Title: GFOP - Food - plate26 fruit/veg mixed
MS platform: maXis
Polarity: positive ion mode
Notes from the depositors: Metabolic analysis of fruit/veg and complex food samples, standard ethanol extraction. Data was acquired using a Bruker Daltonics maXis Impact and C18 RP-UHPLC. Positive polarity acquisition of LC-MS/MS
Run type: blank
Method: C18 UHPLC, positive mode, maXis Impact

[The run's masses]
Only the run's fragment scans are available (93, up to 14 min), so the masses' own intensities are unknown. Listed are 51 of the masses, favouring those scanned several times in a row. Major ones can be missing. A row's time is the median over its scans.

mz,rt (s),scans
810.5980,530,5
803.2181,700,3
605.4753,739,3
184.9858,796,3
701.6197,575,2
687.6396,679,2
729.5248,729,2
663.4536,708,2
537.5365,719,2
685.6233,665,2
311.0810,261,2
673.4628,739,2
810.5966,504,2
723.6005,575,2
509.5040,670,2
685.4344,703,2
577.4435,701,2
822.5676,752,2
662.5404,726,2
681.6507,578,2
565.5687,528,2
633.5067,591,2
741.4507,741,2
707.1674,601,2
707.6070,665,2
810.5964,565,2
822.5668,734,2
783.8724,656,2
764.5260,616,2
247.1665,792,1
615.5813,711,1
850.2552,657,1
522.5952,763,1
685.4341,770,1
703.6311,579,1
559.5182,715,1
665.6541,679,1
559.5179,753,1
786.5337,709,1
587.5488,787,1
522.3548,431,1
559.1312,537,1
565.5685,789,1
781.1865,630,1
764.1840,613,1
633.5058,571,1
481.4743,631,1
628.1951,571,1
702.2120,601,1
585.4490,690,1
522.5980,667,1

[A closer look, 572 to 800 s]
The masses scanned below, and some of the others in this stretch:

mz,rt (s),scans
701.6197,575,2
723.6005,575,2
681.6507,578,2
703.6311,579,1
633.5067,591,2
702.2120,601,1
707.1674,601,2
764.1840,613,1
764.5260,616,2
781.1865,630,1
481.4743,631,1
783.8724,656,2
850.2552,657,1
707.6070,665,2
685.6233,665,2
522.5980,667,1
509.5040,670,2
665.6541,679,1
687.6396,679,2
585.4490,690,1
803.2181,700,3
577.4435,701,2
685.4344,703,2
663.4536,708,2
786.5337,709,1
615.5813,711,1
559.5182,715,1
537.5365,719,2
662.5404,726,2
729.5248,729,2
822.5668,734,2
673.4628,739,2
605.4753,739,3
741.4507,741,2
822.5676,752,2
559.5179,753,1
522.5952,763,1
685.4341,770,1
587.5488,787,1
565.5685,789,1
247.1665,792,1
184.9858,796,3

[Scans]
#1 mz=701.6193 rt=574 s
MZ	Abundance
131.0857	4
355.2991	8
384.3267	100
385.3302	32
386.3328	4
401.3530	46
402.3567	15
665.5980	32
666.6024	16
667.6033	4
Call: Best ion formula, uncertain: C44H81N2O4+. Likely class: Fatty Acyls.
Assigned peaks: 665.5980 C44H77N2O2+ (loss of 2 H2O); 401.3530 C26H45N2O+; 384.3267 C26H42NO+; 355.2991 C25H39O+
Chance of each structure for C44H80N2O4 [M+H]+: CCCCCCC(O)CCCCCCCCCCC(=O)NCc1cccc(CNC(=O)CCCCCCCCCCC(O)CCCCCC)c1: 28%; CCCCCCC(O)CCCCCCCCCCC(=O)NCc1ccc(CNC(=O)CCCCCCCCCCC(O)CCCCCC)cc1: 17%; CCCCCCCC(O)CCCCCCCCCC(=O)NCc1cccc(CNC(=O)CCCCCCCCCC(O)CCCCCCC)c1: 3%; other: 52%

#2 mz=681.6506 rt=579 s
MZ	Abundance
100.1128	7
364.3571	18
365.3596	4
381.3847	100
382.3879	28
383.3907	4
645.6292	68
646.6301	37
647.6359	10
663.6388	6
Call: Tentatively CCCCCCC(O)CCCCCCCCCCC(=O)NCCCCCCNC(=O)CCCCCCCCCCC(O)CCCCCC or a related isomer (C42H84N2O4, [M+H]+). Likely class: Fatty Acyls.
Assigned peaks: 663.6388 C42H83N2O3+ (loss of H2O); 645.6292 C42H81N2O2+ (loss of 2 H2O); 381.3847 C24H49N2O+; 364.3571 C24H46NO+; 100.1128 C6H14N+

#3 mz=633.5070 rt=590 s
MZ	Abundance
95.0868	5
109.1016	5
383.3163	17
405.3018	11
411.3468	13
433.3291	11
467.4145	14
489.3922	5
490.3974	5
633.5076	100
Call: Likely formula C37H70O6 ([M+Na]+, ion C37H70NaO6+). Likely class: Glycerolipids. A better scan would help confirm this.
Assigned peaks: 633.5076 C37H70NaO6+ precursor; 489.3922 C29H54NaO4+; 433.3291 C25H46NaO4+; 383.3163 C23H43O4+; 109.1016 C8H13+; 95.0868 C7H11+

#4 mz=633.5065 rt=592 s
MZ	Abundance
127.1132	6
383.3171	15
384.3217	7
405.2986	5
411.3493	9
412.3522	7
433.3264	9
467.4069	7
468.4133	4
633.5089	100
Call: Likely formula C37H70O6 ([M+Na]+, ion C37H70NaO6+). Likely class: Glycerolipids.
Assigned peaks: 633.5089 C37H70NaO6+ precursor; 433.3264 C25H46NaO4+; 411.3493 C25H47O4+; 405.2986 C23H42NaO4+; 383.3171 C23H43O4+

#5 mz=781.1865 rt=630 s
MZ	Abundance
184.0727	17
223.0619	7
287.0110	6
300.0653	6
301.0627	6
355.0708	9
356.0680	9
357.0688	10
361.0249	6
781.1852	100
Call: Reads as siloxane background ion. A better scan would help confirm this.

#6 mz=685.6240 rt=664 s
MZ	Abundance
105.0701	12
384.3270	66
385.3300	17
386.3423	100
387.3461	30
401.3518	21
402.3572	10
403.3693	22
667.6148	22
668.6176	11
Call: Best ion formula, uncertain: C44H81N2O3+.
Assigned peaks: 667.6148 C44H79N2O2+ (loss of H2O); 403.3693 C26H47N2O+; 401.3518 C26H45N2O+; 386.3423 C26H44NO+; 384.3270 C26H42NO+; 105.0701 C8H9+
Chance of each structure for C44H80N2O3 [M+H]+: CCCCCCCCCCCCCCCCCC(=O)NCc1cccc(CNC(=O)CCCCCCCCCCC(O)CCCCCC)c1: 26%; other: 74%

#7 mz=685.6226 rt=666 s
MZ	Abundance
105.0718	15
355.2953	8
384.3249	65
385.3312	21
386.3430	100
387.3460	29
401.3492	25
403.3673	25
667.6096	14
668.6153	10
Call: Best ion formula, uncertain: C44H81N2O3+.
Assigned peaks: 667.6096 C44H79N2O2+ (loss of H2O); 403.3673 C26H47N2O+; 401.3492 C26H45N2O+; 386.3430 C26H44NO+; 384.3249 C26H42NO+
Chance of each structure for C44H80N2O3 [M+H]+: CCCCCCCCCCCCCCCCCC(=O)NCc1cccc(CNC(=O)CCCCCCCCCCC(O)CCCCCC)c1: 26%; other: 74%

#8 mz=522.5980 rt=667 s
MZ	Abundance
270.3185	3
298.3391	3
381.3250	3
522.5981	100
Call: Best ion formula, uncertain: C36H76N+.

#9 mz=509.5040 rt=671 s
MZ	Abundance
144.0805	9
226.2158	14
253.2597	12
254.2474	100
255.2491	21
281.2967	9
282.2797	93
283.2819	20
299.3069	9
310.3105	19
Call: Tentatively N-[2-(tetradecanoylamino)ethyl]hexadecanamide, CCCCCCCCCCCCCCCC(=O)NCCNC(=O)CCCCCCCCCCCCC or a related isomer (C32H64N2O2, [M+H]+). Likely class: Fatty Acyls.
Assigned peaks: 310.3105 C20H40NO+; 299.3069 C18H39N2O+; 282.2797 C18H36NO+; 281.2967 C18H37N2+; 254.2474 C16H32NO+; 226.2158 C14H28NO+

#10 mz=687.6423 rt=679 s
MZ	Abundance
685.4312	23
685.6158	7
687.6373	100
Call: Ion formula C42H84N2NaO3+; adduct and structure open. This ion alone may not settle the call.

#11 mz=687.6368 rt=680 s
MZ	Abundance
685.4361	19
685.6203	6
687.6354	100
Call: Ion formula C42H84N2NaO3+; adduct and structure open. This ion alone may not settle the call.

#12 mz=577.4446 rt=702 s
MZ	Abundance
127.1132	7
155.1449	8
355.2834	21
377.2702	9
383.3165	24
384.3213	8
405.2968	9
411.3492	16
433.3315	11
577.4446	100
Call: Likely formula C33H62O6 ([M+Na]+, ion C33H62NaO6+). Likely class: Glycerolipids.
Assigned peaks: 577.4446 C33H62NaO6+ precursor; 433.3315 C25H46NaO4+; 411.3492 C25H47O4+; 405.2968 C23H42NaO4+; 383.3165 C23H43O4+

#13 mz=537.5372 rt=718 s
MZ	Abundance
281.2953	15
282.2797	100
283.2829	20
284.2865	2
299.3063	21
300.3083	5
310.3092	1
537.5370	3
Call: Tentatively N-[2-(hexadecanoylamino)ethyl]hexadecanamide, CCCCCCCCCCCCCCCC(=O)NCCNC(=O)CCCCCCCCCCCCCCC or a related isomer (C34H68N2O2, [M+H]+). Likely class: Fatty Acyls.
Assigned peaks: 537.5370 C34H69N2O2+ precursor; 299.3063 C18H39N2O+; 282.2797 C18H36NO+; 281.2953 C18H37N2+

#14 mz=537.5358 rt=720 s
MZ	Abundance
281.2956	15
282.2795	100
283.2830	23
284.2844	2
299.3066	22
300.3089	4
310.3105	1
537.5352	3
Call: Tentatively N-[2-(hexadecanoylamino)ethyl]hexadecanamide, CCCCCCCCCCCCCCCC(=O)NCCNC(=O)CCCCCCCCCCCCCCC or a related isomer (C34H68N2O2, [M+H]+). Likely class: Fatty Acyls.
Assigned peaks: 537.5352 C34H69N2O2+ precursor; 299.3066 C18H39N2O+; 282.2795 C18H36NO+; 281.2956 C18H37N2+

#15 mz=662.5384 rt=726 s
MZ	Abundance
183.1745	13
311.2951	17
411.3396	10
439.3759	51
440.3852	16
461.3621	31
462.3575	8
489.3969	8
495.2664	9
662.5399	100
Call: Formula candidates: C40H72NO6+, score 0.24.

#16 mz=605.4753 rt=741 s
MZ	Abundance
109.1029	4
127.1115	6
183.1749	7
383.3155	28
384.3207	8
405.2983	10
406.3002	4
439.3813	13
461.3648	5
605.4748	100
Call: Likely formula C35H66O6 ([M+Na]+, ion C35H66NaO6+). Likely class: Glycerolipids.
Assigned peaks: 605.4748 C35H66NaO6+ precursor; 439.3813 C27H51O4+; 405.2983 C23H42NaO4+; 183.1749 C12H23O+; 127.1115 C8H15O+

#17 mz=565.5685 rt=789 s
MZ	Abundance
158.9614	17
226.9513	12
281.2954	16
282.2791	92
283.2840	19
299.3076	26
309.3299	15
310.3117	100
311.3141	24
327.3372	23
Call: Formula candidates: C36H73N2O2+, score 0.33.

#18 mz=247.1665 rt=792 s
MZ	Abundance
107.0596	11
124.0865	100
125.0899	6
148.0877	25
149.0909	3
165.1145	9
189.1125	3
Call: Best ion formula, uncertain: C12H19N6+.
Assigned peaks: 165.1145 C8H13N4+ (loss of C4H6N2); 148.0877 C8H10N3+ (loss of C4H9N3); 124.0865 C6H10N3+; 107.0596 C6H7N2+

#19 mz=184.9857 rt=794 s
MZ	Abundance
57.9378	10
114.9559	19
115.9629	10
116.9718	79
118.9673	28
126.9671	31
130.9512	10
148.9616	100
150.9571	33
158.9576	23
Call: Reads as inorganic or metal-containing ion.

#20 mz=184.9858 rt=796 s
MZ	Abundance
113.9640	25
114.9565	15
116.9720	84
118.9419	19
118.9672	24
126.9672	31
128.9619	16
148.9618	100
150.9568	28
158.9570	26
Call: Reads as inorganic or metal-containing ion.

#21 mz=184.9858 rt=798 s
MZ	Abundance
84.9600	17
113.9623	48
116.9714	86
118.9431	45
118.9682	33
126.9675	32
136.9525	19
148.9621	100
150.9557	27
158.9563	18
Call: Reads as inorganic or metal-containing ion.

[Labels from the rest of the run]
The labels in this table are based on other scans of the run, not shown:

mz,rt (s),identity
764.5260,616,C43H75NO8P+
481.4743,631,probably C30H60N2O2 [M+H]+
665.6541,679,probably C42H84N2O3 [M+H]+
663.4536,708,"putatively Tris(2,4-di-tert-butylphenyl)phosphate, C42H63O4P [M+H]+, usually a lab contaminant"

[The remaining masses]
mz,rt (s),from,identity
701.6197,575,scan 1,tentatively C44H81N2O4+
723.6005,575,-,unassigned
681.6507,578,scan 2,"tentatively CCCCCCC(O)CCCCCCCCCCC(=O)NCCCCCCNC(=O)CCCCCCCCCCC(O)CCCCCC or an isomer, C42H84N2O4 [M+H]+, usually a lab contaminant"
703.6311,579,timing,"probably [M+Na]+ of the molecule that gives 681.6507 (C42H84N2O4), usually a lab contaminant"
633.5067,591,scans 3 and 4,probably C37H70O6 [M+Na]+
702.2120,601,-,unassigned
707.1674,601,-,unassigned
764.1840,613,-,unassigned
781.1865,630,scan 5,probably a siloxane background ion
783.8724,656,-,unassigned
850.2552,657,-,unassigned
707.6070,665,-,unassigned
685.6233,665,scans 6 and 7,tentatively C44H81N2O3+
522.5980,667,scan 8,tentatively C36H76N+
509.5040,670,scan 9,"tentatively N-[2-(tetradecanoylamino)ethyl]hexadecanamide or an isomer, C32H64N2O2 [M+H]+, usually a lab contaminant"
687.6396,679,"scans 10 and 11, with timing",probably [M+Na]+ of the molecule that gives 665.6541 (C42H84N2O3)
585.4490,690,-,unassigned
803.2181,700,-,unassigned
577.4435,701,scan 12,probably C33H62O6 [M+Na]+
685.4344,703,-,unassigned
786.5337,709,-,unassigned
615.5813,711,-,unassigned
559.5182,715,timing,"probably [M+Na]+ of the molecule that gives 537.5365 (tentatively N-[2-(hexadecanoylamino)ethyl]hexadecanamide or an isomer), usually a lab contaminant"
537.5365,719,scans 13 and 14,"tentatively N-[2-(hexadecanoylamino)ethyl]hexadecanamide or an isomer, C34H68N2O2 [M+H]+, usually a lab contaminant"
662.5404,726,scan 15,unassigned
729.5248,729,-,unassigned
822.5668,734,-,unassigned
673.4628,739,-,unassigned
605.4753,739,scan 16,probably C35H66O6 [M+Na]+
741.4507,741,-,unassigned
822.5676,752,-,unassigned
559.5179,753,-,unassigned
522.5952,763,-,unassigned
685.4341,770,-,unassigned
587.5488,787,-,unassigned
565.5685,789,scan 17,unassigned
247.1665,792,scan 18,tentatively C12H19N6+
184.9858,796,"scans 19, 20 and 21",probably an inorganic or metal-containing ion

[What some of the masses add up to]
- At 578 s, 2 masses probably come from one molecule, tentatively CCCCCCC(O)CCCCCCCCCCC(=O)NCCCCCCNC(=O)CCCCCCCCCCC(O)CCCCCC or an isomer (C42H84N2O4), usually a lab contaminant: 681.6507 [M+H]+ and 703.6311 [M+Na]+.
- At 679 s, 2 masses probably come from one molecule, C42H84N2O3: 665.6541 [M+H]+ and 687.6396 [M+Na]+.
- At 719 s, 2 masses probably come from one molecule, tentatively N-[2-(hexadecanoylamino)ethyl]hexadecanamide or an isomer (C34H68N2O2), usually a lab contaminant: 537.5365 [M+H]+ and 559.5182 [M+Na]+.